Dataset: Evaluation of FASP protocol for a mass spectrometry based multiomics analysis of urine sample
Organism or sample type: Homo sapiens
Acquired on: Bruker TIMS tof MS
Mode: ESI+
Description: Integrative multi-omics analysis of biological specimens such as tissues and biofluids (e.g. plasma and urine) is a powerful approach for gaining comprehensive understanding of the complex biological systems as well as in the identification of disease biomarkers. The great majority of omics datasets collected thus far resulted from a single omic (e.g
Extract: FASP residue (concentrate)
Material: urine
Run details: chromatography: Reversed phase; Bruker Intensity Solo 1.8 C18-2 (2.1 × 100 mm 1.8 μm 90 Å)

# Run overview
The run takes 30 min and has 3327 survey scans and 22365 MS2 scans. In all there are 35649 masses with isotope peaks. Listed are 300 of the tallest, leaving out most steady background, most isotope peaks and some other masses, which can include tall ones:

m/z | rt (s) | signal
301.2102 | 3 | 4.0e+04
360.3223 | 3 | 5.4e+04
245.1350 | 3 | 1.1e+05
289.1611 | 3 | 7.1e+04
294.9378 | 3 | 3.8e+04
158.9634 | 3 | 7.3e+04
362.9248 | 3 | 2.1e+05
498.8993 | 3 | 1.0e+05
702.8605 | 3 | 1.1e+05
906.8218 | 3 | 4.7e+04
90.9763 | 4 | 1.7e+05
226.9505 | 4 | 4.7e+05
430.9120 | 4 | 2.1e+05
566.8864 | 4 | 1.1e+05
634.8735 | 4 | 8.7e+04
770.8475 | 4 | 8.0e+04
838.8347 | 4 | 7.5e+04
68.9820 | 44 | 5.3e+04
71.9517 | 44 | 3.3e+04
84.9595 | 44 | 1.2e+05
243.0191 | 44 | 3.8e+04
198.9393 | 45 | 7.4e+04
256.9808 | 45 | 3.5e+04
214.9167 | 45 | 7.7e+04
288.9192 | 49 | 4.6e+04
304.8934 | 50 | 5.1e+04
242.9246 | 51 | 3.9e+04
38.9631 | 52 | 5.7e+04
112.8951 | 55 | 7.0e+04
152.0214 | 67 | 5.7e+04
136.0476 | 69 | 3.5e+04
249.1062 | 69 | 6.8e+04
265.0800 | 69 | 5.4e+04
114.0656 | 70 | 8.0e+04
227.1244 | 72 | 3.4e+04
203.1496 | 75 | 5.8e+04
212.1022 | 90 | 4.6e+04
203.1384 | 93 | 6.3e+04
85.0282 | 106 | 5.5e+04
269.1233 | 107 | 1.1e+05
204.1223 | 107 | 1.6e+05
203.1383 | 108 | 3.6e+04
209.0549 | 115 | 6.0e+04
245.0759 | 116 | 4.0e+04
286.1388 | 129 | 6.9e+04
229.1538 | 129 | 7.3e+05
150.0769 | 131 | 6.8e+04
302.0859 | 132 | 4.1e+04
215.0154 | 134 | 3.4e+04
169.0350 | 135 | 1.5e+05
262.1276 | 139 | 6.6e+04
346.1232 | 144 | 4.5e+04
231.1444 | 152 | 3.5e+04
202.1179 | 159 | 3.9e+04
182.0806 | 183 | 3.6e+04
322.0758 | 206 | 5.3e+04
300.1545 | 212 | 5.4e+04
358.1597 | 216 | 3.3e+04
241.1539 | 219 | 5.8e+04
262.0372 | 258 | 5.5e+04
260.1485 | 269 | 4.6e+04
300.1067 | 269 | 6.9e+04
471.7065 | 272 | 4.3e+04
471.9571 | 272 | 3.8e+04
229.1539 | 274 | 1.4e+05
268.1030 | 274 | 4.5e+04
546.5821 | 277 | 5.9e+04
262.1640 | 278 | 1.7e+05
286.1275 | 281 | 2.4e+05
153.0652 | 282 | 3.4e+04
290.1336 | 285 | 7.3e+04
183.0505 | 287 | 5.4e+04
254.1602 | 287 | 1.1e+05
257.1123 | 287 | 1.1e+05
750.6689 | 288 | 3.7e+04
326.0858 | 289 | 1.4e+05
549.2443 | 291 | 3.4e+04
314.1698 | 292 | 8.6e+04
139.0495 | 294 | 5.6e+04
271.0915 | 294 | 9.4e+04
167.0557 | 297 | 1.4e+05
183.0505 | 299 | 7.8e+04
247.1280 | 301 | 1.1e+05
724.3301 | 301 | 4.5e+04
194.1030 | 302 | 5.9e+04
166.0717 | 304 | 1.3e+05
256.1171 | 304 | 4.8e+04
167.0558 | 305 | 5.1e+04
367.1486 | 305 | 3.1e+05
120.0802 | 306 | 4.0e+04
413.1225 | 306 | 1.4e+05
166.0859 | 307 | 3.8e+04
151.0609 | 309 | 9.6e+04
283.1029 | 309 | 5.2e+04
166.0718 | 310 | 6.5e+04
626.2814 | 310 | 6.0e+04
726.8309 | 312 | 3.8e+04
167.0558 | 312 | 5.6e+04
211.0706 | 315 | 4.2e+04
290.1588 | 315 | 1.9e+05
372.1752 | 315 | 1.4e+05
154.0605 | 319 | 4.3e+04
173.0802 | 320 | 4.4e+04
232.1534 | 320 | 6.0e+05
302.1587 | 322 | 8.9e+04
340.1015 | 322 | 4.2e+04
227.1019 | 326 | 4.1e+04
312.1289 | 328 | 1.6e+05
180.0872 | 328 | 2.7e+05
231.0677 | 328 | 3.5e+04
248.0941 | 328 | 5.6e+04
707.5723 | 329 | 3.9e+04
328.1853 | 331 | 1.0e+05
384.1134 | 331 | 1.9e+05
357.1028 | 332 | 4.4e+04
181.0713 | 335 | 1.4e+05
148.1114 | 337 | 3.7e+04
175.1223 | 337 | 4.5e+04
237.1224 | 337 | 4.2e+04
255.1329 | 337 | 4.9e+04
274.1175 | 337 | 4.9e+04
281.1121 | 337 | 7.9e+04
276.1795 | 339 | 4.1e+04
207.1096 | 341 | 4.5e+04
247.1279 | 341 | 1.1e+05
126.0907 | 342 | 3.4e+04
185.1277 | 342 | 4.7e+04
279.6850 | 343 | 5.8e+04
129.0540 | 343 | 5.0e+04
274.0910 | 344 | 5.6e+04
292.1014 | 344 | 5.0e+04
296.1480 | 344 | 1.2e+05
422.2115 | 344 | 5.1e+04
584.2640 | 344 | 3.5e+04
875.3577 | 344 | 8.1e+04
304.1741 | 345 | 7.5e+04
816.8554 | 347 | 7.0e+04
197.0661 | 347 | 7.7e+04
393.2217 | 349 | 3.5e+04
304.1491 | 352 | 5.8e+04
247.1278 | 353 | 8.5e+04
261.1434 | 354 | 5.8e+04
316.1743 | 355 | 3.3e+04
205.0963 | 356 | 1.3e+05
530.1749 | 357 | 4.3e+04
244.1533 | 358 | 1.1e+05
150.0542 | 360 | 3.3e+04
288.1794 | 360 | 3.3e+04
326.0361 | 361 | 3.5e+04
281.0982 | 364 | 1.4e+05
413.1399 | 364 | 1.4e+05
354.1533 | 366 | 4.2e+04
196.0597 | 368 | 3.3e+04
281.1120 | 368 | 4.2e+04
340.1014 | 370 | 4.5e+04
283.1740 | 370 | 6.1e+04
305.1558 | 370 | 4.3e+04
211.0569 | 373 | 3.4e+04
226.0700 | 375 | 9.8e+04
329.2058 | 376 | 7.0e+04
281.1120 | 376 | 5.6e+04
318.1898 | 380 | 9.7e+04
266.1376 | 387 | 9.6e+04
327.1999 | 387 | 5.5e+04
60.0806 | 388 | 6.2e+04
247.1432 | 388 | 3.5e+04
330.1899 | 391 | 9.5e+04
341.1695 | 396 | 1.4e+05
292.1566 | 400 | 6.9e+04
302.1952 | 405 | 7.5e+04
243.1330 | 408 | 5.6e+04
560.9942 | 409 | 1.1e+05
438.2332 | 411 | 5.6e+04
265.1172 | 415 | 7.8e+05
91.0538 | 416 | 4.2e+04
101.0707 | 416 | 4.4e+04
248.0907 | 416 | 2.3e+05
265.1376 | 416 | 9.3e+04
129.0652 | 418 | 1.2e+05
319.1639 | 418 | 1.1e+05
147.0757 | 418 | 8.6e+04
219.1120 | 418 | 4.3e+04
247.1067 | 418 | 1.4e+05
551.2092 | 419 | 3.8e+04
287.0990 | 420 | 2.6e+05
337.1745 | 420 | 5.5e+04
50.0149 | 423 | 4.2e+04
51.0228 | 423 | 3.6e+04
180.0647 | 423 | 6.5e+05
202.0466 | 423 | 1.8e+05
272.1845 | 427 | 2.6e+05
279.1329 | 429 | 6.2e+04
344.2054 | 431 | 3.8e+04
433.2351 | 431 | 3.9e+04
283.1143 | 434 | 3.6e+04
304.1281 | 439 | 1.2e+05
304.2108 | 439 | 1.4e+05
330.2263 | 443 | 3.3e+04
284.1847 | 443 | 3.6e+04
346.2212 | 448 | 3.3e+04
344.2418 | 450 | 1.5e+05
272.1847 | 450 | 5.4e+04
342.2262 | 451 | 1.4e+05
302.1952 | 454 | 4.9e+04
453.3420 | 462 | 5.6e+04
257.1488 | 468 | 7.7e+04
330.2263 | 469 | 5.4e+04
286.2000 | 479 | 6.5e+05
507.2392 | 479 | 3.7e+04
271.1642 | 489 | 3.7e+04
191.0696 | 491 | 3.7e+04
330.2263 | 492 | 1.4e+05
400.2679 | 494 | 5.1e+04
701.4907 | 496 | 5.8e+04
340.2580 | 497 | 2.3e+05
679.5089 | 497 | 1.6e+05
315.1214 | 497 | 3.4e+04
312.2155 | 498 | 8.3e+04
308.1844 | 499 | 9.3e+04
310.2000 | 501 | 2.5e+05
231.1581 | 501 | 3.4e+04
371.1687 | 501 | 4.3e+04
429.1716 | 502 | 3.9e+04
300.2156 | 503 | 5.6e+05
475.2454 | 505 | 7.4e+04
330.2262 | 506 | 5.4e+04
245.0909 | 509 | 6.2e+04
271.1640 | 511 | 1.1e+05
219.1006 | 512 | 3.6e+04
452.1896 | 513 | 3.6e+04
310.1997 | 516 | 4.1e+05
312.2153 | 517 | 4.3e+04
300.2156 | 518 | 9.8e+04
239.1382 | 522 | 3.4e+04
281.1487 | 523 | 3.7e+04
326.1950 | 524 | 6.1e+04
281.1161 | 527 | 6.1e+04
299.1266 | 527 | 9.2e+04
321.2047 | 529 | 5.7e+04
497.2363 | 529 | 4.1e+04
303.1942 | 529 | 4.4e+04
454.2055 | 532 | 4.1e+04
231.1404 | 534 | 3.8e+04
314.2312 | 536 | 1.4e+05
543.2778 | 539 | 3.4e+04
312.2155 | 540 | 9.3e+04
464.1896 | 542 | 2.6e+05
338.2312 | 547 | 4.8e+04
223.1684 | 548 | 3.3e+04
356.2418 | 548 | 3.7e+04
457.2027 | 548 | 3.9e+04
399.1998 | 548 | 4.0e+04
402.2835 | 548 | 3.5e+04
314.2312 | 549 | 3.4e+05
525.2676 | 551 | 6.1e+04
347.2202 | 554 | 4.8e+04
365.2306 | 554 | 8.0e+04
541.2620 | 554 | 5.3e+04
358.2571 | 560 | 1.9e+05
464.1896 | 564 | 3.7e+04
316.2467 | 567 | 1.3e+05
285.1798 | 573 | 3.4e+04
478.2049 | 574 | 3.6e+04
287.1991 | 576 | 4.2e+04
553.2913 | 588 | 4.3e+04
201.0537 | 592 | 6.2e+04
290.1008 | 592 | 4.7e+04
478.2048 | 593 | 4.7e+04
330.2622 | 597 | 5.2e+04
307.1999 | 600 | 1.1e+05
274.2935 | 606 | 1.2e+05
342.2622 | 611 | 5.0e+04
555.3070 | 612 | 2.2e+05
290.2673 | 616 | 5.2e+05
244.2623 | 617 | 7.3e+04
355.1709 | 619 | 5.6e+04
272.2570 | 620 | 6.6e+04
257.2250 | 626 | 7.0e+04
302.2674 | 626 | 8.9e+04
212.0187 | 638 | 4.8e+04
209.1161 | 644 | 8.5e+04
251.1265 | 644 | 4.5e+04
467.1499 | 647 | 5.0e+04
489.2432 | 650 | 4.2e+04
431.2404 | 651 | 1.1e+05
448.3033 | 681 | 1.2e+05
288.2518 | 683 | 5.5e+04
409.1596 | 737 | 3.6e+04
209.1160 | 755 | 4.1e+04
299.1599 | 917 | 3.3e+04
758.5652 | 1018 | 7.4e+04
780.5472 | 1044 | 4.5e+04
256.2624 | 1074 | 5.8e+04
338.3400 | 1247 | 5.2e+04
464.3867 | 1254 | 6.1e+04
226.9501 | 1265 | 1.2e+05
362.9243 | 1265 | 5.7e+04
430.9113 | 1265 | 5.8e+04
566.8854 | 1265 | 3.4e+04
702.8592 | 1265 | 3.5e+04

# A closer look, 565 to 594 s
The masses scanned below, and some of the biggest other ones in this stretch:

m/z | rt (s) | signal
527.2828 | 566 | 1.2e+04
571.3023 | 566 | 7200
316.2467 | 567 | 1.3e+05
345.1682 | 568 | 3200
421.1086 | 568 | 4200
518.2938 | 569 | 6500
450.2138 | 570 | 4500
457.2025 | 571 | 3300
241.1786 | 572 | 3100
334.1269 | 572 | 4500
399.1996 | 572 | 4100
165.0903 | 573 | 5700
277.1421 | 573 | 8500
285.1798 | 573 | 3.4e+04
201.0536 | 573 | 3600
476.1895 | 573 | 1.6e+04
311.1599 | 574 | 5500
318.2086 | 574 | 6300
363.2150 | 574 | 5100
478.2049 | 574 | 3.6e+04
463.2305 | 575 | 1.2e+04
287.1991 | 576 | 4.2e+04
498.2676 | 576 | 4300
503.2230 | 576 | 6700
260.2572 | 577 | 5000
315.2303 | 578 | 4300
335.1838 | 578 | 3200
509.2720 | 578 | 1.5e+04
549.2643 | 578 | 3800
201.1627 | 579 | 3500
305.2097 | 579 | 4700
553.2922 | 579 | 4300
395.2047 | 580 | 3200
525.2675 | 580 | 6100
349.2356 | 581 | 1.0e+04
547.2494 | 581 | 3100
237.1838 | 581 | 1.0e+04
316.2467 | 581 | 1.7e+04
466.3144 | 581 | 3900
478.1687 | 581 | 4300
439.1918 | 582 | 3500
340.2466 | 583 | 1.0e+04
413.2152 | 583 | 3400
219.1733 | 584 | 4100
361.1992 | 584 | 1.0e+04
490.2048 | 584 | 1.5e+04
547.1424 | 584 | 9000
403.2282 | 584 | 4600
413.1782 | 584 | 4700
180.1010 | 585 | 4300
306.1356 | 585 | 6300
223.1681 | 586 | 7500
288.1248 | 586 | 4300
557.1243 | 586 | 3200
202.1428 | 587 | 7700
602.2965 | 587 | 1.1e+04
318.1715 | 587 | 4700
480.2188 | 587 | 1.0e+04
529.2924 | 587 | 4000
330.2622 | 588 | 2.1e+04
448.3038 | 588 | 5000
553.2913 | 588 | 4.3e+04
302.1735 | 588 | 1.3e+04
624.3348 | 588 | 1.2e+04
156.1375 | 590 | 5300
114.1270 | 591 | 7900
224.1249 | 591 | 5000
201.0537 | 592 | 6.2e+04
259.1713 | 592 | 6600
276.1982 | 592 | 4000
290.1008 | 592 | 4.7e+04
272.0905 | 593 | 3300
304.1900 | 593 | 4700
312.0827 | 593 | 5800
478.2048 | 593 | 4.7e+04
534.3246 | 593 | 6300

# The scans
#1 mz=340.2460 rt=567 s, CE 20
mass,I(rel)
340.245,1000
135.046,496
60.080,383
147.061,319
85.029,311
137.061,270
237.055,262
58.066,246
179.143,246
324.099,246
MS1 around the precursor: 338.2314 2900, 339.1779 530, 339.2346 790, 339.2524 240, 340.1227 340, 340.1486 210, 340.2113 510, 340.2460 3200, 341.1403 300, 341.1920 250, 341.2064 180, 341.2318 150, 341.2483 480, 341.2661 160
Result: Level 3: CAR 12:2 | C19H33NO4 | [M+H]+.
Peaks:
- 58.066 C3H8N+
- 60.080 C3H10N+
- 340.245 precursor

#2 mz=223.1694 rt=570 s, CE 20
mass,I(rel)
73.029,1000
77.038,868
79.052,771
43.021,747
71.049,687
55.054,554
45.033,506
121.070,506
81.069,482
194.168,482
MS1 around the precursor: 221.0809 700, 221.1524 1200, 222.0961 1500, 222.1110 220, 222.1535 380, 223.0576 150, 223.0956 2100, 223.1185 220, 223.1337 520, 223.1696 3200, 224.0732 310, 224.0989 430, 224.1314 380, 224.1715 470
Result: By mass alone: 81.069 C6H9+, 77.038 C6H5+, 73.029 C3H5O2+, 71.049 C4H7O+, 55.054 C4H7+, 45.033 C2H5O+. The spectrum may be mixed.

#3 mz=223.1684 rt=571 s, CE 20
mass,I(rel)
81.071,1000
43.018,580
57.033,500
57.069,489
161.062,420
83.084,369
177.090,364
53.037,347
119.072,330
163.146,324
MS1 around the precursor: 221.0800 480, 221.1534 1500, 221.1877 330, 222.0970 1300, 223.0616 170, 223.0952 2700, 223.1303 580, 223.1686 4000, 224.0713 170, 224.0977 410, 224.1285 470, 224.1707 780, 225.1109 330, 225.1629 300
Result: Ion formula probably C14H23O2+.

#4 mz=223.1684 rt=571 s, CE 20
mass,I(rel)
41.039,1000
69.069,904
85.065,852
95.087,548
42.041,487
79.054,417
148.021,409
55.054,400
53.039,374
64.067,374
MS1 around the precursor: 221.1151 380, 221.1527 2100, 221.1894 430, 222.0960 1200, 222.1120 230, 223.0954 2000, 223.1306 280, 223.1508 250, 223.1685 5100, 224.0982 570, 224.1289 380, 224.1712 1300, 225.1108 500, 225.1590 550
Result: Ion formula probably C14H23O2+. Confidence 0.68.
Peaks:
- 41.039 C3H5+
- 53.039 C4H5+
- 55.054 C4H7+
- 69.069 C5H9+
- 79.054 C6H7+
- 85.065 C5H9O+
Candidates for C14H22O2 [M+H]+, with the chance of each:
- 5-methyl-1-(3-methylcyclohex-3-en-1-yl)hexane-1,3-dione, CC1=CCCC(C(=O)CC(=O)CC(C)C)C1 11%
- 3,4-dihydro-2H-pyran-6-yl-(3-ethylcyclohexyl)methanone, CCC1CCCC(C(=O)C2=CCCCO2)C1 3%
- other 86%

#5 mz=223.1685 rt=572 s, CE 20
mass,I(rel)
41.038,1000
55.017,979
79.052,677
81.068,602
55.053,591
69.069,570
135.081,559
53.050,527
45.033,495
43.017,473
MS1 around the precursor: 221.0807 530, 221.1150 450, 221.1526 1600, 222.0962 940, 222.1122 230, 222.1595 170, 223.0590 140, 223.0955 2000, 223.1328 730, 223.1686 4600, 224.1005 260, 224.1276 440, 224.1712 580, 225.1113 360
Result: Ion formula probably C14H23O2+.

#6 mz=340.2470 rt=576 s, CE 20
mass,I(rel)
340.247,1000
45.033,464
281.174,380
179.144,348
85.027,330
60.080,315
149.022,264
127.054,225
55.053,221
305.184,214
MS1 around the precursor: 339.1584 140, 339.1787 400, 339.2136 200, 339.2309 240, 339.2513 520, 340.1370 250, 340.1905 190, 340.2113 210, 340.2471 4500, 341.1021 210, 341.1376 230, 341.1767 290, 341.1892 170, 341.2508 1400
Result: acylcarnitine; CAR 12:2; C19H33NO4; [M+H]+.
Peaks:
- 45.033 C2H5O+
- 55.053 C4H7+
- 60.080 C3H10N+
- 127.054 C10H7+
- 281.174 C16H25O4+ (C3H9N lost)
- 340.247 precursor

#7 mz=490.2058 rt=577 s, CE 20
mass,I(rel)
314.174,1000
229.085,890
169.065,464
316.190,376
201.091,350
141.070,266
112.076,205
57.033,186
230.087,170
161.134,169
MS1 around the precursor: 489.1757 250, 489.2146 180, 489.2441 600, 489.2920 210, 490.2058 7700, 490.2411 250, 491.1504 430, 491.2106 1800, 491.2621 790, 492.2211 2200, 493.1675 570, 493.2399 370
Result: Ion formula probably C25H32NO9+. Confidence 0.54.
Peaks:
- 57.033 C3H5O+
- 112.076 C6H10NO+
- 141.070 C11H9+
- 169.065 C12H9O+
- 201.091 C13H13O2+
- 229.085 C14H13O3+
- 314.174 C19H24NO3+
- 316.190 C19H26NO3+

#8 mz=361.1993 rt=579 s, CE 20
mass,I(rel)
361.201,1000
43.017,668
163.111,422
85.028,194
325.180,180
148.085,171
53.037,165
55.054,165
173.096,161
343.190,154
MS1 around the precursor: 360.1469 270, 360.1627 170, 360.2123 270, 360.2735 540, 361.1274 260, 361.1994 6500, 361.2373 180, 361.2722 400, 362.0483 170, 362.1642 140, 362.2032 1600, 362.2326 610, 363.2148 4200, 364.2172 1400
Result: Ion formula C21H29O5+; adduct and structure open.

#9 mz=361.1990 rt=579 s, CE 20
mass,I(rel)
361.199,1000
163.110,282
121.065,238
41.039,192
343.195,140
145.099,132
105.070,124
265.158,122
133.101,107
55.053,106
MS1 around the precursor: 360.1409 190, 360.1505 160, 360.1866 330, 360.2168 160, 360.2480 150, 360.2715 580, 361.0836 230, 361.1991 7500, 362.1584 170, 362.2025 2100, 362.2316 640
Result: Ion formula C21H29O5+; adduct and structure open.

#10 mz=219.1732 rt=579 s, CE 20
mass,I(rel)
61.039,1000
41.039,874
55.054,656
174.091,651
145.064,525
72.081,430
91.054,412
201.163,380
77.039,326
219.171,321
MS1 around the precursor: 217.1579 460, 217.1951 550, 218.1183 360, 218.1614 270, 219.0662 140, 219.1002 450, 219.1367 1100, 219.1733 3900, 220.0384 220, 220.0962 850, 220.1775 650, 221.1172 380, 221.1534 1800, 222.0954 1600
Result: Ion formula probably C15H23O+.

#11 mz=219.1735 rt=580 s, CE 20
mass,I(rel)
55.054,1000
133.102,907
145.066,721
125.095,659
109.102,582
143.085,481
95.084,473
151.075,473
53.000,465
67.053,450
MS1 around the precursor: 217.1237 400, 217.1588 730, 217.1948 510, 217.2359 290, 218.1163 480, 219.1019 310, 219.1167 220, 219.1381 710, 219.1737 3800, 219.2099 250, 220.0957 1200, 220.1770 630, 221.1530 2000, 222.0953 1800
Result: Ion formula C15H23O+; adduct and structure open.

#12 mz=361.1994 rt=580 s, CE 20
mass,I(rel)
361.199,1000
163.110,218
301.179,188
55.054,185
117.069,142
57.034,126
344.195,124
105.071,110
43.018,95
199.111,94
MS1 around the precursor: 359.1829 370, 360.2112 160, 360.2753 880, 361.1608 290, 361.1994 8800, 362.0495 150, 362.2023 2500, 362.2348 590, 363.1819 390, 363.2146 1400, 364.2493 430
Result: Ion formula C21H29O5+; adduct and structure open. Confidence 1.00.
Peaks:
- 43.018 C2H3O+
- 55.054 C4H7+
- 57.034 C3H5O+
- 117.069 C9H9+
- 163.110 C11H15O+
- 199.111 C14H15O+
- 301.179 C19H25O3+ (C2H4O2 lost)
- 361.199 precursor
Candidates for C21H28O5 [M+H]+, with the chance of each:
- Cortisone, CC12CCC(=O)C=C1CCC1C2C(=O)CC2(C)C1CCC2(O)C(=O)CO 24%
- other 76%

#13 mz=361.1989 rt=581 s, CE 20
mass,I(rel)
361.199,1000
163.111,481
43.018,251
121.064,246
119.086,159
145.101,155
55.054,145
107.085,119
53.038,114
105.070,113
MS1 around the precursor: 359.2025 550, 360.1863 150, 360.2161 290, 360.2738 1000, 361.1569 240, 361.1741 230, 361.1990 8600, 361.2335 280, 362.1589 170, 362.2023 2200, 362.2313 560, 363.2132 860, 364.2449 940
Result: Likely Cortisone, CC12CCC(=O)C=C1CCC1C2C(=O)CC2(C)C1CCC2(O)C(=O)CO or a close isomer (C21H28O5, [M+H]+). Confidence 0.80.
Peaks:
- 43.018 C2H3O+
- 53.038 C4H5+
- 55.054 C4H7+
- 105.070 C8H9+
- 107.085 C8H11+
- 119.086 C9H11+
- 121.064 C8H9O+
- 145.101 C11H13+
- 163.111 C11H15O+
- 361.199 precursor
Candidates for C21H28O5 [M+H]+, with the chance of each:
- Cortisone, CC12CCC(=O)C=C1CCC1C2C(=O)CC2(C)C1CCC2(O)C(=O)CO 45%
- CC12CCC(=O)C=C1CCC1C2C(O)CC2(C)C1CC1OC12C(=O)CO 10%
- aldosterone hemiacetal, CC12CCC(=O)C=C1CCC1C2C2CC3(C(O)O2)C(C(=O)CO)CCC13 6%
- Aldosterone, CC12CCC(=O)C=C1CCC1C2C(O)CC2(C=O)C(C(=O)CO)CCC12 5%
- CC(=O)C1(O)C(O)CC2C3CCC4=CC(=O)CCC4(C)C3C(=O)CC21C (in silico) 3%
- other 31%

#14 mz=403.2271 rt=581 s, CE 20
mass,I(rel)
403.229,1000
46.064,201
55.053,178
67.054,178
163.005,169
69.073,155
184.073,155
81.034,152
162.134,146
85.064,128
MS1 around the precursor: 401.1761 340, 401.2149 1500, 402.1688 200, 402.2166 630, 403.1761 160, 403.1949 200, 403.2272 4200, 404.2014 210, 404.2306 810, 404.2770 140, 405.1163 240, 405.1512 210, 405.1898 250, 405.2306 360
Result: By mass alone: 67.054 C5H7+, 46.064 C2H8N+.

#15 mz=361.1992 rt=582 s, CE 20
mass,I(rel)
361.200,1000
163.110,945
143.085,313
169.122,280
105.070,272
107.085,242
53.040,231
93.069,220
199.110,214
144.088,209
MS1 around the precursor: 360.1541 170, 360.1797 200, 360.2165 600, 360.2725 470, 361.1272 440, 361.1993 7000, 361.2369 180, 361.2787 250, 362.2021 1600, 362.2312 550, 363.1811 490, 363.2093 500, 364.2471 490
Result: Ion formula C21H29O5+; adduct and structure open.

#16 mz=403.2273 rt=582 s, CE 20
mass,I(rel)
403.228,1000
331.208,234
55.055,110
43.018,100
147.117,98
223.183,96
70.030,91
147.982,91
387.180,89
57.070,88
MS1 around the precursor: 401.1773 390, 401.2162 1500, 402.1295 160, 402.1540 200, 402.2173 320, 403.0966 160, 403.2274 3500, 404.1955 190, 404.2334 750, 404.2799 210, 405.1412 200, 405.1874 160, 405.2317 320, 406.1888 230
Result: By mass alone: 57.070 C4H9+, 55.055 C4H7+, 43.018 C2H3O+.

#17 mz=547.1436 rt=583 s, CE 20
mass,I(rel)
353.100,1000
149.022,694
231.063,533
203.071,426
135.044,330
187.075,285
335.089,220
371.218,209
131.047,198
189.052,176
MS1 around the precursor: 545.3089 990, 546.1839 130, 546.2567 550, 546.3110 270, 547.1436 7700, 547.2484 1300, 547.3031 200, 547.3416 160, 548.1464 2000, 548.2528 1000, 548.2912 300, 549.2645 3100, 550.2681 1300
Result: Ion formula probably C26H27O13+. This scan alone may not settle the call.

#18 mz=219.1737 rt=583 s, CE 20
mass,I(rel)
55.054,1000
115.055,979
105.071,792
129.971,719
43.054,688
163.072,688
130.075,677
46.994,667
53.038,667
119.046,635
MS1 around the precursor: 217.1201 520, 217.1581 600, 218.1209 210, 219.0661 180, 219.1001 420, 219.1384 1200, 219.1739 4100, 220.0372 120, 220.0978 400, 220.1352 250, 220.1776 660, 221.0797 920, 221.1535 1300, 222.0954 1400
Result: Ion formula probably C15H23O+.

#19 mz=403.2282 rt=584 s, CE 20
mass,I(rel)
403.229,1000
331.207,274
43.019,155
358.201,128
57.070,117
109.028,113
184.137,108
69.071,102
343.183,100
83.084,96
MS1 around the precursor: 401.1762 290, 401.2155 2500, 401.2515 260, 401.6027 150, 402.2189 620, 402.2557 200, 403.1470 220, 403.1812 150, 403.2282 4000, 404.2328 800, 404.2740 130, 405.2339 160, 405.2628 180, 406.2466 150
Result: By mass alone: 109.028 C6H5O2+, 57.070 C4H9+.

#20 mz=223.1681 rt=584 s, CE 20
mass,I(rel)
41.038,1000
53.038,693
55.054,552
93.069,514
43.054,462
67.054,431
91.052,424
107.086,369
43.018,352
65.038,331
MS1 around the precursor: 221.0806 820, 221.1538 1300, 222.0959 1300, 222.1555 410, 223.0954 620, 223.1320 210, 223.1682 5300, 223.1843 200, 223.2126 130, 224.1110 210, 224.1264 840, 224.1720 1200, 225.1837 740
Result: Ion C14H23O2+, likely [M+H]+ of C14H22O2; structure open. Confidence 0.93.
Peaks:
- 41.038 C3H5+
- 43.018 C2H3O+
- 43.054 C3H7+
- 53.038 C4H5+
- 55.054 C4H7+
- 65.038 C5H5+
- 67.054 C5H7+
- 93.069 C7H9+
- 107.086 C8H11+

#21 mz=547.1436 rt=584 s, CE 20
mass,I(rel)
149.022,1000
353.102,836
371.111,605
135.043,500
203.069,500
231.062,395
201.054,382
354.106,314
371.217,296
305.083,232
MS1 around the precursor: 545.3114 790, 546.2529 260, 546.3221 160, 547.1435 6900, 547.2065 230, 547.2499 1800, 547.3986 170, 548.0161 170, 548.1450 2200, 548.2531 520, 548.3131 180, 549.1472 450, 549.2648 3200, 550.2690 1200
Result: Ion formula probably C26H27O13+. This scan alone may not settle the call. Confidence 0.87.
Peaks:
- 135.043 C8H7O2+
- 149.022 C8H5O3+
- 201.054 C12H9O3+
- 203.069 C12H11O3+
- 353.102 C20H17O6+
- 371.111 C20H19O7+

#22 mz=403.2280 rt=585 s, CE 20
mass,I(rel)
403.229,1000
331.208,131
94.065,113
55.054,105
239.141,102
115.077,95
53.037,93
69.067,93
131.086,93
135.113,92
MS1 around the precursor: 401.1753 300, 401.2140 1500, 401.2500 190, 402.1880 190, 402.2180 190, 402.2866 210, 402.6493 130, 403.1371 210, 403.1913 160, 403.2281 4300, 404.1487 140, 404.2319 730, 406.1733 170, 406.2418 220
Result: By mass alone: 94.065 C6H8N+, 55.054 C4H7+.

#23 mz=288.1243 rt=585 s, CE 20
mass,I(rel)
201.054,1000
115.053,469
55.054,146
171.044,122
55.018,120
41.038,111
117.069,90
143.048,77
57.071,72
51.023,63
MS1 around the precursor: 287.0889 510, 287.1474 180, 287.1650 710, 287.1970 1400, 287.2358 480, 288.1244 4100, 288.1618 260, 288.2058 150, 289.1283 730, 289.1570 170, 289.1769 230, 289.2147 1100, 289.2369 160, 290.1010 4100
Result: By mass alone: 55.054 C4H7+, 55.018 C3H3O+, 51.023 C4H3+, 41.038 C3H5+.

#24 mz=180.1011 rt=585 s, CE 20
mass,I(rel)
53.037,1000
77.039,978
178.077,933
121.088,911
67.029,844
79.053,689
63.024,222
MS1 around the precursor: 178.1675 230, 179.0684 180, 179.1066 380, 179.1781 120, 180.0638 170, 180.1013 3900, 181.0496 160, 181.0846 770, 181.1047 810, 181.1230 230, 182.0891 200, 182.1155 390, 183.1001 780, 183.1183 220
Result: Ion formula C10H14NO2+; adduct and structure open.

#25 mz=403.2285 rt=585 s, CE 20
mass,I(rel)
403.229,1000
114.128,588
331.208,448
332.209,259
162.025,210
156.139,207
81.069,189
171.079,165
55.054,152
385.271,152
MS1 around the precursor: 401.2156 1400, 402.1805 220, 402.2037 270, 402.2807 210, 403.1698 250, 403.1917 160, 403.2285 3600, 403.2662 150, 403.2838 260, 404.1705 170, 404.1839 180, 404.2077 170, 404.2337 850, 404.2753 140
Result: By mass alone: 114.128 C7H16N+, 81.069 C6H9+, 55.054 C4H7+.

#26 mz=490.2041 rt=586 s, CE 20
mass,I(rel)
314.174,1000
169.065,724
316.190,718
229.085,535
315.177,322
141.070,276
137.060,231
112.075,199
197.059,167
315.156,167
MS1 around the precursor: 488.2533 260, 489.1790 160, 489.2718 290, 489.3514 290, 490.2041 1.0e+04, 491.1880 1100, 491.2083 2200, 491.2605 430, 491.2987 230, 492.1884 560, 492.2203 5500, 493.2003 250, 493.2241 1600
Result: Losses from the precursor: C6H8O6 to 314.174. By mass alone: 137.060 C8H9O2+, 112.075 C6H10NO+.

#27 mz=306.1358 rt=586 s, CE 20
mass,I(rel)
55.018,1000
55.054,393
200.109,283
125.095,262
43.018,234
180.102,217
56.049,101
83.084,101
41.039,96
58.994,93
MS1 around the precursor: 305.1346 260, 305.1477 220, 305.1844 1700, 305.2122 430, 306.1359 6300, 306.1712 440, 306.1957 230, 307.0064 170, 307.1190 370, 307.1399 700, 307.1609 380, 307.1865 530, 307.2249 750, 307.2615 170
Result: By mass alone: 56.049 C3H6N+, 55.054 C4H7+, 55.018 C3H3O+, 43.018 C2H3O+, 41.039 C3H5+. Ranked ion formulas (unconfirmed): C13H24NO5S+ 0.26.

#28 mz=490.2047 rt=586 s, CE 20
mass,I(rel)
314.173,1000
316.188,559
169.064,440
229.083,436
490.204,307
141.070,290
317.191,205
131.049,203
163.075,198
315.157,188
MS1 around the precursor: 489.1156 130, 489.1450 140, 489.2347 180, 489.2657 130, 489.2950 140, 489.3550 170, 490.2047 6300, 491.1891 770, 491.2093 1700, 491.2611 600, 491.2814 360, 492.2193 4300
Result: Losses from the precursor: C6H8O6 to 314.173. By mass alone: 141.070 C11H9+.

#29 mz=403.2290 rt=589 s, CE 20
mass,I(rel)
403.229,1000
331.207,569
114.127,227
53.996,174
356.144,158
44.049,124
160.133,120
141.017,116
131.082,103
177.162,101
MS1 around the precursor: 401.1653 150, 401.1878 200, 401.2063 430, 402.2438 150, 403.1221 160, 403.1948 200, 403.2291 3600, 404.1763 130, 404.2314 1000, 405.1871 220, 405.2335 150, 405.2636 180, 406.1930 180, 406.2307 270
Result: By mass alone: 160.133 C8H18NO2+, 114.127 C7H16N+.

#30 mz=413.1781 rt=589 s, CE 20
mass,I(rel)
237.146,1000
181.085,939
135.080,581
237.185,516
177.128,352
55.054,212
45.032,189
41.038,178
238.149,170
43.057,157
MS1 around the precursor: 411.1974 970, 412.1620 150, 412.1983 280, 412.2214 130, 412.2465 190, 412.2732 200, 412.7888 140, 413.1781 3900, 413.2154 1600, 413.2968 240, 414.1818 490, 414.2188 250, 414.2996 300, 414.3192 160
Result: Losses from the precursor: C6H8O6 to 237.146. By mass alone: 55.054 C4H7+, 41.038 C3H5+.

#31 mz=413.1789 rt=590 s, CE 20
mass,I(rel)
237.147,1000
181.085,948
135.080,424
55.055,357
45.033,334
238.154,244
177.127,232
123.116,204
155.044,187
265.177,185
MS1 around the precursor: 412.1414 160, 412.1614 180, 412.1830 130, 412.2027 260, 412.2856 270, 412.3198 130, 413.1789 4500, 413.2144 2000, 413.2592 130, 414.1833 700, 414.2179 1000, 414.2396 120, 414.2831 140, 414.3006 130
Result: Ion formula probably C20H29O9+. This spectrum alone may not be enough to confirm it. Confidence 0.66.
Peaks:
- 45.033 C2H5O+
- 55.055 C4H7+
- 123.116 C9H15+
- 135.080 C9H11O+
- 177.127 C12H17O+
- 181.085 C10H13O3+
- 237.147 C14H21O3+

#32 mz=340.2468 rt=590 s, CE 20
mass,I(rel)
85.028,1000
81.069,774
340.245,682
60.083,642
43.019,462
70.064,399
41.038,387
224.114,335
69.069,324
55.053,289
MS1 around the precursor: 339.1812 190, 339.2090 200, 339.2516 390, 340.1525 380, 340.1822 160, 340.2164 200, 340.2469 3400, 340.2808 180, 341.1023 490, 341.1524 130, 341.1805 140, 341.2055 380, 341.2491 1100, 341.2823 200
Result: Tentatively the lipid CAR 12:2 (C19H33NO4, [M+H]+).

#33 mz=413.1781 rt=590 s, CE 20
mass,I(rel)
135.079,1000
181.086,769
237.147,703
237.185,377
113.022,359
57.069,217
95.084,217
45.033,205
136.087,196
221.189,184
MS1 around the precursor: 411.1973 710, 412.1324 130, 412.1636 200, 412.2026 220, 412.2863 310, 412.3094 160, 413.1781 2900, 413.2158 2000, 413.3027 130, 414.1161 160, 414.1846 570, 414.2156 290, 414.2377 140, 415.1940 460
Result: Losses from the precursor: C6H8O6 to 237.147. By mass alone: 136.087 C7H10N3+, 57.069 C4H9+, 45.033 C2H5O+.

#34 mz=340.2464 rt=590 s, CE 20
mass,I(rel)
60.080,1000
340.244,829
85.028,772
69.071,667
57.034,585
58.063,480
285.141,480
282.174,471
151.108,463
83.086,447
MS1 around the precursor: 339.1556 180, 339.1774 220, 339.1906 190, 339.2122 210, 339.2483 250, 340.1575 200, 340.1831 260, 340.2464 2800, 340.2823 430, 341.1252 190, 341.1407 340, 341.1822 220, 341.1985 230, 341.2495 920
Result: [M+H]+ of CAR 12:2, C19H33NO4 (rule-based lipid annotation).
Peaks:
- 57.034 C3H5O+
- 60.080 C3H10N+
- 83.086 C6H11+
- 85.028 C4H5O2+
- 340.244 precursor

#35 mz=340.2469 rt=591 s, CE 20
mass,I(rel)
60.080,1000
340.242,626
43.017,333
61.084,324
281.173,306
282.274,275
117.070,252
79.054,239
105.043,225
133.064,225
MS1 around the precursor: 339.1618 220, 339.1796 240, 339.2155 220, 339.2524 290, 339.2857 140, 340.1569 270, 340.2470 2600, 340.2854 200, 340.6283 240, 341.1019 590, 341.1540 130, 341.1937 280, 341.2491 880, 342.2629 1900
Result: Losses from the precursor: C3H9N to 281.173. By mass alone: 117.070 C9H9+, 79.054 C6H7+, 60.080 C3H10N+, 43.017 C2H3O+.

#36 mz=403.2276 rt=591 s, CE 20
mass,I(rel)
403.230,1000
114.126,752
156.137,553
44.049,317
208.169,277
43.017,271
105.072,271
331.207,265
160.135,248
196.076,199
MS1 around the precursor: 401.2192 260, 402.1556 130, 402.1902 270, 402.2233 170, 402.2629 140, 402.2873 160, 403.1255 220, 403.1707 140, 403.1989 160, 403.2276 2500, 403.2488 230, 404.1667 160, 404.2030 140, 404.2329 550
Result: By mass alone: 156.137 C9H18NO+, 44.049 C2H6N+, 43.017 C2H3O+.

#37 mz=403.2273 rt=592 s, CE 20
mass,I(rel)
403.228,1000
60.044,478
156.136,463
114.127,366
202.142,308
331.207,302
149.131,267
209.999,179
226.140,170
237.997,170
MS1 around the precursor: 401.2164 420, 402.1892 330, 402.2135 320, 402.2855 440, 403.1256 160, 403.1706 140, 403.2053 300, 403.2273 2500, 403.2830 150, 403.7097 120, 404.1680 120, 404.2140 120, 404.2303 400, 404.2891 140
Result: By mass alone: 114.127 C7H16N+, 60.044 C2H6NO+.

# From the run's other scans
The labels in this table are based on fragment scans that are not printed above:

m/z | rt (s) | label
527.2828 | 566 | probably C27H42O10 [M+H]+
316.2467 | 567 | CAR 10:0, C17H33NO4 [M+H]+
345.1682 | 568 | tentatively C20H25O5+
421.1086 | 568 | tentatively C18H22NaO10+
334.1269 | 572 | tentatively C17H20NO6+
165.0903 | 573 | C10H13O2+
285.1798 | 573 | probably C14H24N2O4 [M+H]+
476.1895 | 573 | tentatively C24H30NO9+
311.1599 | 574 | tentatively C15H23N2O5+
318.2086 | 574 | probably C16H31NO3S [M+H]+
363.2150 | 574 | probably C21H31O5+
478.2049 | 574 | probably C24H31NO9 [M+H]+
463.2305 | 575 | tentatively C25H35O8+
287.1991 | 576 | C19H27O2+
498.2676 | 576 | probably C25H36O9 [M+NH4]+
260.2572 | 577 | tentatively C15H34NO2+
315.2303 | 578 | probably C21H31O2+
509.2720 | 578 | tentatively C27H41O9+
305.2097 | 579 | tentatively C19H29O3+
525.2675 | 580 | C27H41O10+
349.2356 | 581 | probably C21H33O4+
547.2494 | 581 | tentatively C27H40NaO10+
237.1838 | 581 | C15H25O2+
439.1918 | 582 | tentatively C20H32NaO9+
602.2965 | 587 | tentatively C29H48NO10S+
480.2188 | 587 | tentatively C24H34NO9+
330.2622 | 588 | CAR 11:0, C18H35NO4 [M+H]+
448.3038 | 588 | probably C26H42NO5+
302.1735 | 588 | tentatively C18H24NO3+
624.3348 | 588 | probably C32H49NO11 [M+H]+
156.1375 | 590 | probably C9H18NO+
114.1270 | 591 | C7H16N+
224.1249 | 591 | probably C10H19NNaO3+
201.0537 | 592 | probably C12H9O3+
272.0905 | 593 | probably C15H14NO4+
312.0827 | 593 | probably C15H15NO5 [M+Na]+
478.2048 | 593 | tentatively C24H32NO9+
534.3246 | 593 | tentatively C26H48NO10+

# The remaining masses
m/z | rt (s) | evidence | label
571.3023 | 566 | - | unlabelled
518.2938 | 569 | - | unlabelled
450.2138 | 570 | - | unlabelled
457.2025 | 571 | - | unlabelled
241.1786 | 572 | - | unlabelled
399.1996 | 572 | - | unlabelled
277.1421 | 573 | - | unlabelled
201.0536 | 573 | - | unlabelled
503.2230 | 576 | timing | probably [M+Na]+ of the molecule that gives 498.2676 (C25H36O9)
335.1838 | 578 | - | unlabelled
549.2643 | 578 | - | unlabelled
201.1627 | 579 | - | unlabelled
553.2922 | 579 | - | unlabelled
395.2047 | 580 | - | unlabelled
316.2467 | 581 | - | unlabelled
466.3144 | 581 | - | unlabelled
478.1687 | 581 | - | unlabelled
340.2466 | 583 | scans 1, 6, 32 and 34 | CAR 12:2, C19H33NO4 [M+H]+
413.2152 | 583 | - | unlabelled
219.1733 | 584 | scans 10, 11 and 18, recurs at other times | tentatively C15H23O+ (perhaps background, or a peak's tail)
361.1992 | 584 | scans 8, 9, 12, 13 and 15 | likely Cortisone or an isomer, C21H28O5 [M+H]+
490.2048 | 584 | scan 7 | tentatively C25H32NO9+
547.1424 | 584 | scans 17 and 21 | tentatively C26H27O13+
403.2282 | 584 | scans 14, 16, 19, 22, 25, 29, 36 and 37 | unlabelled
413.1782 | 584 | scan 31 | tentatively C20H29O9+
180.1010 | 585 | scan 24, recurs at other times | probably C10H14NO2+ (perhaps background, or a peak's tail)
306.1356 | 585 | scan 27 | unlabelled
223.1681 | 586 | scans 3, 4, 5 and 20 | probably C14H22O2 [M+H]+
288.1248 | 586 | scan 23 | unlabelled
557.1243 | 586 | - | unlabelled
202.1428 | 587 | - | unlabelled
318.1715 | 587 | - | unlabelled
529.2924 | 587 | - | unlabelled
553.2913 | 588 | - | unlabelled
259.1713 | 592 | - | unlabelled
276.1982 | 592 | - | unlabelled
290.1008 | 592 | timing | probably [M+H]+ of the molecule that gives 312.0827 (C15H15NO5)
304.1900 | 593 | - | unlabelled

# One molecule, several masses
- At 576 s, 2 masses probably come from one molecule, C25H36O9: 498.2676 [M+NH4]+ and 503.2230 [M+Na]+.
- At 593 s, 2 masses probably come from one molecule, C15H15NO5: 312.0827 [M+Na]+ and 290.1008 [M+H]+.